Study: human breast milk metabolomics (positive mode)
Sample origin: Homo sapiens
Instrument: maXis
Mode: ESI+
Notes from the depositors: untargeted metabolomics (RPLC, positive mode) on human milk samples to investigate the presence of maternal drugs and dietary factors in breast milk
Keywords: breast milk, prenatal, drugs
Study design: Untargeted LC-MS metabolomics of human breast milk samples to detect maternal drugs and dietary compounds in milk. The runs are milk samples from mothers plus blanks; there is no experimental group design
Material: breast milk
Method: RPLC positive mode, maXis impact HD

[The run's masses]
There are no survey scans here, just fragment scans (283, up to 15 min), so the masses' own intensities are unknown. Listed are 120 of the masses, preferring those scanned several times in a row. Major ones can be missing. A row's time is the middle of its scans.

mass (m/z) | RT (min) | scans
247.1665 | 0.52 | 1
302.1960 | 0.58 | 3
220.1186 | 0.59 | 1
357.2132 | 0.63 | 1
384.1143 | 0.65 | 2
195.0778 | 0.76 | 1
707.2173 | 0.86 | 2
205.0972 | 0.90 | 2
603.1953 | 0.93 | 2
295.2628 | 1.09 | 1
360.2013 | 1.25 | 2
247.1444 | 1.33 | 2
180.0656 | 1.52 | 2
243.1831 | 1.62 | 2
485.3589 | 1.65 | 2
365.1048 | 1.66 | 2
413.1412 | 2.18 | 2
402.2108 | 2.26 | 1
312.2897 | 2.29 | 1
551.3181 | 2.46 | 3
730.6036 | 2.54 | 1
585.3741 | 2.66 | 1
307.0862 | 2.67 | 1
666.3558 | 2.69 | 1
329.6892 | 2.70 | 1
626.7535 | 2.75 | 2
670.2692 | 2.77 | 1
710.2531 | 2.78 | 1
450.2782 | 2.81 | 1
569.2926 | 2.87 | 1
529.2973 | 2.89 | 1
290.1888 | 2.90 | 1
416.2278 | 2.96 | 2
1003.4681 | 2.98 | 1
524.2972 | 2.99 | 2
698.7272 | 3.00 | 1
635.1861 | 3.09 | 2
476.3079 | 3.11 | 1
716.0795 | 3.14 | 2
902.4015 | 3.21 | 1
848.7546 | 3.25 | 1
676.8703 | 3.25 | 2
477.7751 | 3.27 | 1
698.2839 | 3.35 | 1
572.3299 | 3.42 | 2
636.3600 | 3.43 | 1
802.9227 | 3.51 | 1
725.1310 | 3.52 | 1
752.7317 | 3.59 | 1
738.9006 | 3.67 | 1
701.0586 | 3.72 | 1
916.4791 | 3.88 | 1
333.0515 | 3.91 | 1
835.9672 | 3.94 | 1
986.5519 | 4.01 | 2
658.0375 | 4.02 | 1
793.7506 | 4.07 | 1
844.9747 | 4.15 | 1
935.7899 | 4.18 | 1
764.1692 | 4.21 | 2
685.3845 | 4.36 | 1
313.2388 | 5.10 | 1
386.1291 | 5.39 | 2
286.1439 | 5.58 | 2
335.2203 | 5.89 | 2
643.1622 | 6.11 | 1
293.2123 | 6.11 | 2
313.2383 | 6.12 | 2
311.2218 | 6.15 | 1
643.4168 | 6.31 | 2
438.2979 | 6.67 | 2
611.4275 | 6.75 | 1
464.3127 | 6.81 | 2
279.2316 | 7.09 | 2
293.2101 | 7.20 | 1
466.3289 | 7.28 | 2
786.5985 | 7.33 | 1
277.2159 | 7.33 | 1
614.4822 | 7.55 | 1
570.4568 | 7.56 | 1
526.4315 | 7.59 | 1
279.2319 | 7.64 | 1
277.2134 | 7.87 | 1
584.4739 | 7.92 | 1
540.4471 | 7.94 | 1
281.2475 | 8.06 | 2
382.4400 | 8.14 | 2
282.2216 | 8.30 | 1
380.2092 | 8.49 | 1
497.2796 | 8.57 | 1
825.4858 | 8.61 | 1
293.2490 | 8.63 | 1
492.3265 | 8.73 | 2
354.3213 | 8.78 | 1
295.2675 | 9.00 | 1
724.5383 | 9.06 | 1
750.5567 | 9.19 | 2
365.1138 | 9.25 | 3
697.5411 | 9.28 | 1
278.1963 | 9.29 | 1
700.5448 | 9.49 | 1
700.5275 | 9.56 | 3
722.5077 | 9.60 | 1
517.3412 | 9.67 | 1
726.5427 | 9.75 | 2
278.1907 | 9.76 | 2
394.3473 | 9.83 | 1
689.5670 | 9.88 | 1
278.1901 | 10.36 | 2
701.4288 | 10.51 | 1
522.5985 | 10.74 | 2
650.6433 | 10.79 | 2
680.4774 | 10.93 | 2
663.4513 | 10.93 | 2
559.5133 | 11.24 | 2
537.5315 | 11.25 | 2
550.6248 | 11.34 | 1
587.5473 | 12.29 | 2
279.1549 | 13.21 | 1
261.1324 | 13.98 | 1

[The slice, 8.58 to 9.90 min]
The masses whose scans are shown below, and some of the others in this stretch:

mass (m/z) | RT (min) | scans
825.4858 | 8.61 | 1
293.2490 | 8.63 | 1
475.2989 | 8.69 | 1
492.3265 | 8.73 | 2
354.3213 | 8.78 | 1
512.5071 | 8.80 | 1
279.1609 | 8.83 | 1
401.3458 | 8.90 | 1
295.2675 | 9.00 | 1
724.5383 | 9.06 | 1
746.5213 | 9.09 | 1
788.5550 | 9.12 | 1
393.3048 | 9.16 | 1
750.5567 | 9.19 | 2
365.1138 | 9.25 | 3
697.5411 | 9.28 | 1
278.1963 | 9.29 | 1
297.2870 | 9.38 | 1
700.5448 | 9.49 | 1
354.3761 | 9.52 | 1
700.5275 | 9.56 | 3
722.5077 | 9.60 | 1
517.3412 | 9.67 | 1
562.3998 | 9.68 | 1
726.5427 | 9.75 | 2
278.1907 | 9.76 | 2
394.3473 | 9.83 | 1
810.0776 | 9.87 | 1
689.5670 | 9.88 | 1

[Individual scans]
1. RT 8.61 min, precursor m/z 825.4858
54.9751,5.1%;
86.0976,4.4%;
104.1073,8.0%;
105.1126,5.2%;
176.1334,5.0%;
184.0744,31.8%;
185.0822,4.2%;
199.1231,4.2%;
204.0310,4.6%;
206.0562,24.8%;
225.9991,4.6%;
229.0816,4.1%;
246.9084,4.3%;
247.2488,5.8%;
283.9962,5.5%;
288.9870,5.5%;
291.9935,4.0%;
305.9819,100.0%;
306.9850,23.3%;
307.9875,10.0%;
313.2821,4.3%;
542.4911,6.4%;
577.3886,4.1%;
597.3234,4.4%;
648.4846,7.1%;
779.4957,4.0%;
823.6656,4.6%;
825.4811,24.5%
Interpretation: By mass alone: 105.1126 C3H13N4+, 104.1073 C5H14NO+.

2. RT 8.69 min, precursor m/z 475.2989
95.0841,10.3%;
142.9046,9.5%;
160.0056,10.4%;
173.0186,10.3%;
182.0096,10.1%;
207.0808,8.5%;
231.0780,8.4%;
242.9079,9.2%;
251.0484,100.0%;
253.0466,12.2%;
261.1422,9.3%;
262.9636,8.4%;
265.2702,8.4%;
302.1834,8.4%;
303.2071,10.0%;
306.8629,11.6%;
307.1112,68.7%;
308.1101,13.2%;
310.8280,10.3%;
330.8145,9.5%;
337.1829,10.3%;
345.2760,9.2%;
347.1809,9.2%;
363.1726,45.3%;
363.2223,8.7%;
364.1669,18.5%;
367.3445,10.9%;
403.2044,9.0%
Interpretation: Composition C28H44O4P+; not identified further. This ion alone may not settle the call. Estimated probability 0.95.
Annotated peaks:
- m/z 95.0841 C7H11+
- m/z 207.0808 C15H11O+
- m/z 231.0780 C10H16O4P+
- m/z 303.2071 C16H32O3P+
- m/z 307.1112 C16H20O4P+
- m/z 347.1809 C20H28O3P+
- m/z 363.1726 C20H28O4P+
- m/z 403.2044 C23H32O4P+

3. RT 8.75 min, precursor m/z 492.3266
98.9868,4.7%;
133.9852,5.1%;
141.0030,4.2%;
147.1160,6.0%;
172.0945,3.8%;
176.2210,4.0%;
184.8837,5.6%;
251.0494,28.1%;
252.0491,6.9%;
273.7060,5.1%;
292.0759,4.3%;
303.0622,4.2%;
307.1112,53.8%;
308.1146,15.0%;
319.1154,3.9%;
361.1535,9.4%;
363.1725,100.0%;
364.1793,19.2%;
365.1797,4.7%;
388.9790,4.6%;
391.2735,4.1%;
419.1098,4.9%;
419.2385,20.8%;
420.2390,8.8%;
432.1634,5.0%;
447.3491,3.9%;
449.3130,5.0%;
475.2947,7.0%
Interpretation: [M+NH4]+ of C28H43O4P; best candidate, uncertain: bis(2,4-ditert-butylphenyl) hydrogen phosphate, CC(C)(C)c1ccc(OP(=O)(O)Oc2ccc(C(C)(C)C)cc2C(C)(C)C)c(C(C)(C)C)c1. Estimated probability 0.59.
Candidates for C28H43O4P [M+NH4]+, with the chance of each:
- bis(2,4-ditert-butylphenyl) hydrogen phosphate, CC(C)(C)c1ccc(OP(=O)(O)Oc2ccc(C(C)(C)C)cc2C(C)(C)C)c(C(C)(C)C)c1 0.59
- bis(2,6-ditert-butylphenyl) hydrogen phosphate, CC(C)(C)c1cccc(C(C)(C)C)c1OP(=O)(O)Oc1c(C(C)(C)C)cccc1C(C)(C)C 0.04
- bis(3,5-ditert-butylphenyl) hydrogen phosphate, CC(C)(C)c1cc(OP(=O)(O)Oc2cc(C(C)(C)C)cc(C(C)(C)C)c2)cc(C(C)(C)C)c1 0.03
- something else 0.34
Annotated peaks:
- m/z 147.1160 C11H15+
- m/z 307.1112 C16H20O4P+
- m/z 363.1725 C20H28O4P+
- m/z 419.2385 C24H36O4P+
- m/z 475.2947 C28H44O4P+

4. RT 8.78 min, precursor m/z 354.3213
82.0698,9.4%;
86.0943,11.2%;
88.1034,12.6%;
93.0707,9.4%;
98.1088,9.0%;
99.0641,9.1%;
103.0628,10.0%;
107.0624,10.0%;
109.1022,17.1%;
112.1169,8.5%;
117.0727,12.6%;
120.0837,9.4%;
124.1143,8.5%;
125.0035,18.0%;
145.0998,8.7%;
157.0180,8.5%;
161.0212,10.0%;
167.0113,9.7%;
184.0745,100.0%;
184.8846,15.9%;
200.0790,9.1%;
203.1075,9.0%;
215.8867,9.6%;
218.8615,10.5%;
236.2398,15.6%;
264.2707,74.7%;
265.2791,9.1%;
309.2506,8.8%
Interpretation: By mass alone: 109.1022 C8H13+, 93.0707 C7H9+.

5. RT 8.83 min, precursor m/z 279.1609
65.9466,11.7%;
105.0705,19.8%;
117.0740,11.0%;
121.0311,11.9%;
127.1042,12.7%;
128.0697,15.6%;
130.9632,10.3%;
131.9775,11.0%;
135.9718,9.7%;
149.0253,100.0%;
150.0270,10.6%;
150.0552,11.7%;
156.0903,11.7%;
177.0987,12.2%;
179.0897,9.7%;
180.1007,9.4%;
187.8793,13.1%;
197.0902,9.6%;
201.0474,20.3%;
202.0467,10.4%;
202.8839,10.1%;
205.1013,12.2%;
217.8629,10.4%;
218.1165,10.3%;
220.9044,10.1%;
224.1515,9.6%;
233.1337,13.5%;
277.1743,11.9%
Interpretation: Best ion formula, uncertain: C16H23O4+. Much of the strong signal is not assigned to this ion.

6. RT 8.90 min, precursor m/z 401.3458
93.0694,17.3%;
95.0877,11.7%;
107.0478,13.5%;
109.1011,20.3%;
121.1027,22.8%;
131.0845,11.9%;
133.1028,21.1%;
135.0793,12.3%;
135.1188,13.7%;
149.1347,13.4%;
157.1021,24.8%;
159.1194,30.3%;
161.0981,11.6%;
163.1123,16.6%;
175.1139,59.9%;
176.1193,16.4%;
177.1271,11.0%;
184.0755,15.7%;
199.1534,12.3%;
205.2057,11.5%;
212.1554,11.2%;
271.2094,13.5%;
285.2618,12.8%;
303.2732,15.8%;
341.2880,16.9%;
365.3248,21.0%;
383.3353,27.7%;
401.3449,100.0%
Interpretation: Composition C27H45O2+; not identified further. This scan alone may not settle the call. Estimated probability 0.92.
Candidates, with the chance of each:
- 7-Oxocholesterol, CC(C)CCCC(C)C1CCC2C3C(=O)C=C4CC(O)CCC4(C)C3CCC12C as [M+H]+ 0.09
- alfacalcidol, C=C1C(=CC=C2CCCC3(C)C2CCC3C(C)CCCC(C)C)CC(O)CC1O as [M+H]+ 0.06
- 7alpha,25-dihydroxycholesterol, CC(CCCC(C)(C)O)C1CCC2C3C(O)C=C4CC(O)CCC4(C)C3CCC12C as [M+H-H2O]+ 0.06
- something else 0.79
Annotated peaks:
- m/z 93.0694 C7H9+
- m/z 107.0478 C7H7O+
- m/z 109.1011 C8H13+
- m/z 121.1027 C9H13+
- m/z 131.0845 C10H11+
- m/z 133.1028 C10H13+
- m/z 135.0793 C9H11O+
- m/z 135.1188 C10H15+
- m/z 157.1021 C12H13+
- m/z 161.0981 C11H13O+
- m/z 163.1123 C11H15O+
- m/z 175.1139 C12H15O+
- m/z 177.1271 C12H17O+
- m/z 341.2880 C24H37O+
- m/z 365.3248 C27H41+
- m/z 383.3353 C27H43O+
- m/z 401.3449 precursor

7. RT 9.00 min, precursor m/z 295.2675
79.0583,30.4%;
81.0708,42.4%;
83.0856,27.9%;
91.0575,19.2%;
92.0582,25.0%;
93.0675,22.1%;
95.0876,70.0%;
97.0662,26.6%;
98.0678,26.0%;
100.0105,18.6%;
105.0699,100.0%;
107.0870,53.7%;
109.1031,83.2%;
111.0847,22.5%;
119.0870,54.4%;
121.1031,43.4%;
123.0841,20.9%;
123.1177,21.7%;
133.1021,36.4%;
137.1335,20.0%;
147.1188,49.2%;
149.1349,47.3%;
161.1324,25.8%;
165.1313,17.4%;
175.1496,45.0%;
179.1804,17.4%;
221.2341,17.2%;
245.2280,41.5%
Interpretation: By mass alone: 107.0870 C8H11+, 83.0856 C6H11+, 81.0708 C6H9+.

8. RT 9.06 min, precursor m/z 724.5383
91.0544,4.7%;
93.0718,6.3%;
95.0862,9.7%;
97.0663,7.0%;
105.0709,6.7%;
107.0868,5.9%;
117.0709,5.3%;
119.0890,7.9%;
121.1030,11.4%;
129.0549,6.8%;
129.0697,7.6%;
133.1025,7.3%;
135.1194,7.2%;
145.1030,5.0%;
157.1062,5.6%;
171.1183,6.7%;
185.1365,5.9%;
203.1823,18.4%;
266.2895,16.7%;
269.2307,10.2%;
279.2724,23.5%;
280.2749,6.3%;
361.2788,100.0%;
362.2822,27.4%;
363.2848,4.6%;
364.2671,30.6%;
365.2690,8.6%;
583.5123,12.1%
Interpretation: By mass alone: 121.1030 C9H13+, 117.0709 C9H9+, 107.0868 C8H11+, 105.0709 C8H9+, 97.0663 C6H9O+, 95.0862 C7H11+.

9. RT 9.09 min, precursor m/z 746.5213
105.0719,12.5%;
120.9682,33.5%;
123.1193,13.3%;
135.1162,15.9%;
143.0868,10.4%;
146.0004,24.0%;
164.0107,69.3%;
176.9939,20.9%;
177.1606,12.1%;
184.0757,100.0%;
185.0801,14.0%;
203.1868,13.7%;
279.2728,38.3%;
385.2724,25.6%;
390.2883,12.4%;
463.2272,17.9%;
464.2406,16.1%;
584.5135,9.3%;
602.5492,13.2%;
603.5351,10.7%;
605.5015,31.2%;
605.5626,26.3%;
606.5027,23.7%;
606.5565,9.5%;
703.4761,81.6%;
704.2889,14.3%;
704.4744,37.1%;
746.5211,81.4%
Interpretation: Neutral losses: C3H6 to 704.4744, C2H8NO4P to 605.5015.

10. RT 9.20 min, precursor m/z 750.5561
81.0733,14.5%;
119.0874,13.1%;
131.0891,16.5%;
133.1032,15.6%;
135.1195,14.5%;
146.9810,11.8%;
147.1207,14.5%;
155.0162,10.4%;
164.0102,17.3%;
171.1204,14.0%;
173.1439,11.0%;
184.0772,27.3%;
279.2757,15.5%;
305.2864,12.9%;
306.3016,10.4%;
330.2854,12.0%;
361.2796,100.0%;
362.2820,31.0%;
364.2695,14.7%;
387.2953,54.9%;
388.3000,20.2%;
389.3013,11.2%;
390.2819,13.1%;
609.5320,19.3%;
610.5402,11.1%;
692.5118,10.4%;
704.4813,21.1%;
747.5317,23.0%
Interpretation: Neutral losses: C2H8NO4P to 609.5320.

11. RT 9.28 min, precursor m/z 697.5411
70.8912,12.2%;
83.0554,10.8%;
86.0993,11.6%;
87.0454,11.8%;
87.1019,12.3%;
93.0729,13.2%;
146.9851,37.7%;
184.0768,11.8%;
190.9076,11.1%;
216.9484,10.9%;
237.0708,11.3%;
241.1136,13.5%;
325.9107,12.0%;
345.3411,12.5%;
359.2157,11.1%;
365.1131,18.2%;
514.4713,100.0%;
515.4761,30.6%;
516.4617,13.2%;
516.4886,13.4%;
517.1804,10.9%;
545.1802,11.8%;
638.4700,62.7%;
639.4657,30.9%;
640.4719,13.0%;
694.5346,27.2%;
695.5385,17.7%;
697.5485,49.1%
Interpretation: Neutral losses: C3H9N to 638.4700. By mass alone: 87.0454 C4H7O2+.

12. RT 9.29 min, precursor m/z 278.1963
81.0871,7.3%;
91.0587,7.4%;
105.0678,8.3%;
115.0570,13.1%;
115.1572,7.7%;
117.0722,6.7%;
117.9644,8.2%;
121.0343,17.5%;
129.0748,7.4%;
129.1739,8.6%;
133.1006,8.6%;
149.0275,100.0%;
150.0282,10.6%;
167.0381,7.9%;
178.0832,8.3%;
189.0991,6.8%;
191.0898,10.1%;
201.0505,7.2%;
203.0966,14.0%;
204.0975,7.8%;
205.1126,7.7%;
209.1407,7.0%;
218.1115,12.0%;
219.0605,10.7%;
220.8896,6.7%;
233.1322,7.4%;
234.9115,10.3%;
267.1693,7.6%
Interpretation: Formula candidates: C17H28NS+, score 0.25.

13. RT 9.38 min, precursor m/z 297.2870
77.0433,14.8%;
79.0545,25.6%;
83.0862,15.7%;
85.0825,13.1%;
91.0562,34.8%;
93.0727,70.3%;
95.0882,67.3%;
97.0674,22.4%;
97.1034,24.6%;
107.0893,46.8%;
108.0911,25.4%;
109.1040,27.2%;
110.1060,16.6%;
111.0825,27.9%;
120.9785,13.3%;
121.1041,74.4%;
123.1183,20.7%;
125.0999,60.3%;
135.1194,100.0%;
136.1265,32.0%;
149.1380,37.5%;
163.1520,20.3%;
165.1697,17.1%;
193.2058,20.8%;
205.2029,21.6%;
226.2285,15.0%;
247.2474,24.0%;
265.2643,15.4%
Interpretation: By mass alone: 83.0862 C6H11+.

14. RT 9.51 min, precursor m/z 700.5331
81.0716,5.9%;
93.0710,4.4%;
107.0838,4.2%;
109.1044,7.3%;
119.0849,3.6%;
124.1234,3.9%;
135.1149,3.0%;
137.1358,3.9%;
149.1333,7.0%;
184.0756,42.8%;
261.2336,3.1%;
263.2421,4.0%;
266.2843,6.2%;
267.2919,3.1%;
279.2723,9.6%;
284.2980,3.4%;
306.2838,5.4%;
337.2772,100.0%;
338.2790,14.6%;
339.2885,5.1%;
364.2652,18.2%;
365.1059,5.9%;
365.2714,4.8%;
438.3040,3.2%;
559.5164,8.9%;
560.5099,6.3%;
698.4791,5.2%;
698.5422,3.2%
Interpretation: Composition C39H75NO7P+; not identified further. Estimated probability 1.00. Class: Glycerophospholipids.
Annotated peaks:
- m/z 81.0716 C6H9+
- m/z 93.0710 C7H9+
- m/z 149.1333 C11H17+
- m/z 266.2843 C18H36N+
- m/z 339.2885 C21H39O3+

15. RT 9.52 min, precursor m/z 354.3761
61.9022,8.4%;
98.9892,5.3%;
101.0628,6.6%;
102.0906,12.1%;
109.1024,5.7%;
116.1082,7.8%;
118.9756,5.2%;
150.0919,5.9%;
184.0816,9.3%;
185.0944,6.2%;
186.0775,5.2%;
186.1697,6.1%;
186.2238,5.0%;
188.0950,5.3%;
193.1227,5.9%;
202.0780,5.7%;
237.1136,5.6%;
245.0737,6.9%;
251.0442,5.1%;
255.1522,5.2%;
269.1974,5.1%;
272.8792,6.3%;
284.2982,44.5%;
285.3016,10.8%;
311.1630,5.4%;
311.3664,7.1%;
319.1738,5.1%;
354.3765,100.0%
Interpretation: Tentatively amylamine-C18:0, CCCCCCCCCCCCCCCCCC(=O)NCCCCC or a related isomer (C23H47NO, [M+H]+).

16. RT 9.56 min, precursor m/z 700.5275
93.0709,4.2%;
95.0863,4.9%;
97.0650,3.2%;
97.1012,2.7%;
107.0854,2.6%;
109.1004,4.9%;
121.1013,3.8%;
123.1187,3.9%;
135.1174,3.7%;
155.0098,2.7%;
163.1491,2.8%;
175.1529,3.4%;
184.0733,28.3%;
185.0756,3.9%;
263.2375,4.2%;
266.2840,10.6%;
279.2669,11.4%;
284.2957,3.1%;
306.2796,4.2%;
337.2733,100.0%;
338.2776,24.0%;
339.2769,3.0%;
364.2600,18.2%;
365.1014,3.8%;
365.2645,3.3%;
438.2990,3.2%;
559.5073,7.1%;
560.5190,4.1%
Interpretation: Composition C39H75NO7P+; not identified further. Estimated probability 1.00. Class: Glycerophospholipids.
Annotated peaks:
- m/z 93.0709 C7H9+
- m/z 95.0863 C7H11+
- m/z 109.1004 C8H13+
- m/z 184.0733 C5H15NO4P+
- m/z 263.2375 C18H31O+
- m/z 266.2840 C18H36N+
- m/z 279.2669 C19H35O+
- m/z 306.2796 C20H36NO+
- m/z 337.2733 C21H37O3+
- m/z 364.2600 C18H39NO4P+
- m/z 559.5073 C37H67O3+
- m/z 560.5190 C33H71NO3P+

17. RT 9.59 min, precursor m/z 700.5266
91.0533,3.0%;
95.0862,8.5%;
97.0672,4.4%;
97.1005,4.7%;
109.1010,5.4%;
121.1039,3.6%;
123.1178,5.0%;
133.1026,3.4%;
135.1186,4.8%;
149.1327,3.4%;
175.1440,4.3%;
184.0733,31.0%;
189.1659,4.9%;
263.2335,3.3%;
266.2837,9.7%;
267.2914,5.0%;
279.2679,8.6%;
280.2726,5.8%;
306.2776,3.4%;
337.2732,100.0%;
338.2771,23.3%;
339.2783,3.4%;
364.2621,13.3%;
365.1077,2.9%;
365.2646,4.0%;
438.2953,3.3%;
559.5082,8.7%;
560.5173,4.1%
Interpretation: Composition C39H75NO7P+; not identified further. Estimated probability 1.00. Class: Glycerophospholipids.
Annotated peaks:
- m/z 95.0862 C7H11+
- m/z 97.1005 C7H13+
- m/z 109.1010 C8H13+
- m/z 123.1178 C9H15+
- m/z 135.1186 C10H15+
- m/z 184.0733 C5H15NO4P+
- m/z 189.1659 C14H21+
- m/z 266.2837 C18H36N+
- m/z 279.2679 C19H35O+
- m/z 337.2732 C21H37O3+
- m/z 559.5082 C37H67O3+
- m/z 560.5173 C33H71NO3P+

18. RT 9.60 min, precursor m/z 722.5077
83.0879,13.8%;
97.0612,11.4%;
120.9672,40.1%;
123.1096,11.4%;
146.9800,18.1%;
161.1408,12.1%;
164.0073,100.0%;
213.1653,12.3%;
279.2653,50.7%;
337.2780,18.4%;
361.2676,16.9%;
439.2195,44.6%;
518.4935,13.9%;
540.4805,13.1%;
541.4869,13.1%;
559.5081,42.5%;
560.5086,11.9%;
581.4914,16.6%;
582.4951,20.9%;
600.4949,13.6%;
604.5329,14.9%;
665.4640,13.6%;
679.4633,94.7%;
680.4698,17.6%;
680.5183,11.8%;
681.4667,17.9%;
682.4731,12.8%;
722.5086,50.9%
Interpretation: Likely the lipid PE O-34:3 (C39H74NO7P, [M+Na]+). This ion alone may not settle the call. Estimated probability 0.90.
Annotated peaks:
- m/z 97.0612 C4H10NaO+
- m/z 120.9672 C2H2O4P+
- m/z 164.0073 C2H8NNaO4P+
- m/z 213.1653 C16H21+
- m/z 279.2653 C17H36NaO+
- m/z 439.2195 C21H37NaO6P+
- m/z 581.4914 C37H66NaO3+
- m/z 679.4633 C37H69NaO7P+
- m/z 680.4698 C36H68NNaO7P+
- m/z 682.4731 C36H70NNaO7P+
- m/z 722.5086 precursor

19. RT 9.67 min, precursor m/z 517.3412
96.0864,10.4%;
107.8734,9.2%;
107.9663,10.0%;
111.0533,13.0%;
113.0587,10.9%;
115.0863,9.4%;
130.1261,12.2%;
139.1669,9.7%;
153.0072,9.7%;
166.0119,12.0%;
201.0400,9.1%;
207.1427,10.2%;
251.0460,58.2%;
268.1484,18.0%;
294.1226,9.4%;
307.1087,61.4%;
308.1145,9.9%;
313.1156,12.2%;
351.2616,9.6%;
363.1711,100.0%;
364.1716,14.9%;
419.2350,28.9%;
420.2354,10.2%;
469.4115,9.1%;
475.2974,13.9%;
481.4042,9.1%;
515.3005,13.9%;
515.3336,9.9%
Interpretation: Likely formula C31H49O4P ([M+H]+, ion C31H50O4P+). Estimated probability 0.87. Class: Organic phosphoric acids and derivatives. This scan alone may not settle the call.
Candidates for C31H49O4P [M+H]+, with the chance of each:
- CC(C)OP(=O)(Oc1ccc(C(C)(C)C)cc1C(C)(C)C)Oc1ccc(C(C)(C)C)cc1C(C)(C)C (in silico) 0.11
- CCCOP(=O)(Oc1ccc(C(C)(C)C)cc1C(C)(C)C)Oc1ccc(C(C)(C)C)cc1C(C)(C)C (in silico) 0.05
- something else 0.84
Annotated peaks:
- m/z 251.0460 C12H12O4P+
- m/z 307.1087 C16H20O4P+
- m/z 363.1711 C20H28O4P+
- m/z 419.2350 C24H36O4P+
- m/z 475.2974 C28H44O4P+

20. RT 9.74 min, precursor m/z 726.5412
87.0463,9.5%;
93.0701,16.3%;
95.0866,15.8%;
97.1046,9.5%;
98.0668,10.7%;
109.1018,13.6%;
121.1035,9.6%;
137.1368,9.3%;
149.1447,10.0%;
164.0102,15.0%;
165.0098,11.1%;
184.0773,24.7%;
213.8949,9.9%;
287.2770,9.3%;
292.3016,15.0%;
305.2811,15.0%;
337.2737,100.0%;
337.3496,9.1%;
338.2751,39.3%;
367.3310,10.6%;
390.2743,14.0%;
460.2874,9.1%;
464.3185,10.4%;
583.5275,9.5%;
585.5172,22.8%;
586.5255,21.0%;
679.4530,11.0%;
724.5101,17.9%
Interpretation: Best ion formula, uncertain: C41H77NO7P+. Estimated probability 0.84.
Annotated peaks:
- m/z 93.0701 C7H9+
- m/z 95.0866 C7H11+
- m/z 109.1018 C8H13+
- m/z 164.0102 C4H7NO4P+
- m/z 184.0773 C12H10NO+
- m/z 292.3016 C20H38N+
- m/z 337.2737 C21H37O3+
- m/z 337.3496 C23H45O+
- m/z 390.2743 C20H41NO4P+
- m/z 460.2874 C23H43NO6P+
- m/z 464.3185 C23H47NO6P+

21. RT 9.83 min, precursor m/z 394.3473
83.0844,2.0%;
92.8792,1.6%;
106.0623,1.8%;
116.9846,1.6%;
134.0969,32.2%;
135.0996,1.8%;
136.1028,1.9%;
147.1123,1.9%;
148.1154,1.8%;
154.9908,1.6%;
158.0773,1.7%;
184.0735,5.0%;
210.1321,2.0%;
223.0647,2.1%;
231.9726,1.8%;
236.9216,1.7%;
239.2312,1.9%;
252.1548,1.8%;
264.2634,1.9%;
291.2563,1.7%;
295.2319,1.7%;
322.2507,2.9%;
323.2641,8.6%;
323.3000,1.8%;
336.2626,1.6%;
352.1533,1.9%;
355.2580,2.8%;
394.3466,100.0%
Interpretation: Likely formula C28H43N ([M+H]+, ion C28H44N+). Estimated probability 0.93. Class: Benzene and substituted derivatives.
Annotated peaks:
- m/z 83.0844 C6H11+
- m/z 134.0969 C9H12N+
- m/z 322.2507 C23H32N+
- m/z 394.3466 precursor

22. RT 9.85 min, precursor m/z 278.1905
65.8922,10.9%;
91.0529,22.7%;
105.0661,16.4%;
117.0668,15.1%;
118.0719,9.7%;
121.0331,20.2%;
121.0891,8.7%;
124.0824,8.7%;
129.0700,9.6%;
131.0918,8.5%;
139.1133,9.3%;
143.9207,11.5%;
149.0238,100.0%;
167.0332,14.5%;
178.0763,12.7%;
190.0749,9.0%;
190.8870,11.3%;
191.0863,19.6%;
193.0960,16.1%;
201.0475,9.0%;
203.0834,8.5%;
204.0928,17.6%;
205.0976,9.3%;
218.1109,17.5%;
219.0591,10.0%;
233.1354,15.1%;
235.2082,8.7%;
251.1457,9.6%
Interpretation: Composition C20H24N+; not identified further. Much of the strong signal is not assigned to this ion.

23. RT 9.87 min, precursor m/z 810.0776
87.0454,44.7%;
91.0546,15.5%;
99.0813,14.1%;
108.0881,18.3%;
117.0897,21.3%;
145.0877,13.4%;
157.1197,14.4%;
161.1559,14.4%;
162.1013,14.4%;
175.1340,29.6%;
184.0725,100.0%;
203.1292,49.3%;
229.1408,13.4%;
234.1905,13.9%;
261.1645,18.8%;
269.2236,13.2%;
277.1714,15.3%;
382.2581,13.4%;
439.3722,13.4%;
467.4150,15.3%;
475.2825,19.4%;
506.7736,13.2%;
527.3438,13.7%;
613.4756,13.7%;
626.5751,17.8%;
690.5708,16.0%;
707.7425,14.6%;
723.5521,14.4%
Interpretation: By mass alone: 91.0546 C7H7+, 87.0454 C4H7O2+.

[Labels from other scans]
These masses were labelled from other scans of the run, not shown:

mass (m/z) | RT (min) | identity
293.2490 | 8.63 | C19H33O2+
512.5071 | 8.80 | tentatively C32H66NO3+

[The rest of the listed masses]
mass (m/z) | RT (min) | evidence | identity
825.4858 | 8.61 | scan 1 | unlabelled
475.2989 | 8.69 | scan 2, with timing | probably [M+H]+ of the molecule that gives 492.3265 (C28H43O4P), usually a lab contaminant
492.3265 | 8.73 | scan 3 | tentatively bis(2,4-ditert-butylphenyl) hydrogen phosphate, C28H43O4P [M+NH4]+, usually a lab contaminant
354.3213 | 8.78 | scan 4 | unlabelled
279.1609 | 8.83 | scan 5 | tentatively C16H23O4+ (the spectrum may be mixed)
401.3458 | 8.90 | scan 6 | probably C27H45O2+
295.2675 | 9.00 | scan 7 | unlabelled
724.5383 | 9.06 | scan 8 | unlabelled
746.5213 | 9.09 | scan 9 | unlabelled
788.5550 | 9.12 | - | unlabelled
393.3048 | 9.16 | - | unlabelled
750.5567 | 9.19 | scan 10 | unlabelled
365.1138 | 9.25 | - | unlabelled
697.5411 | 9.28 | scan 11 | unlabelled
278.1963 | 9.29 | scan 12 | unlabelled
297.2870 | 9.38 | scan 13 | unlabelled
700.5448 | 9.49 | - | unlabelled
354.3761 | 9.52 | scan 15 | tentatively amylamine-C18:0 or an isomer, C23H47NO [M+H]+
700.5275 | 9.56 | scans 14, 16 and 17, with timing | probably [M+H]+ of the molecule that gives 722.5077 (likely PE O-34:3)
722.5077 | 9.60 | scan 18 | likely PE O-34:3, C39H74NO7P [M+Na]+
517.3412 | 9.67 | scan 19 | probably C31H49O4P [M+H]+
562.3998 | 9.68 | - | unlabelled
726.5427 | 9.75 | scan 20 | tentatively C41H77NO7P+
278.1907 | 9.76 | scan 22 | probably C20H24N+ (the spectrum may be mixed)
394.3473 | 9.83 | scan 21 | probably C28H43N [M+H]+
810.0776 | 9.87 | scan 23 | unlabelled
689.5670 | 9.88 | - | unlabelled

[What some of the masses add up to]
- At 8.73 min, 2 masses probably come from one molecule, tentatively bis(2,4-ditert-butylphenyl) hydrogen phosphate (C28H43O4P), usually a lab contaminant: 492.3265 [M+NH4]+ and 475.2989 [M+H]+.
- At 9.60 min, 2 masses probably come from one molecule, likely PE O-34:3 (C39H74NO7P): 722.5077 [M+Na]+ and 700.5275 [M+H]+.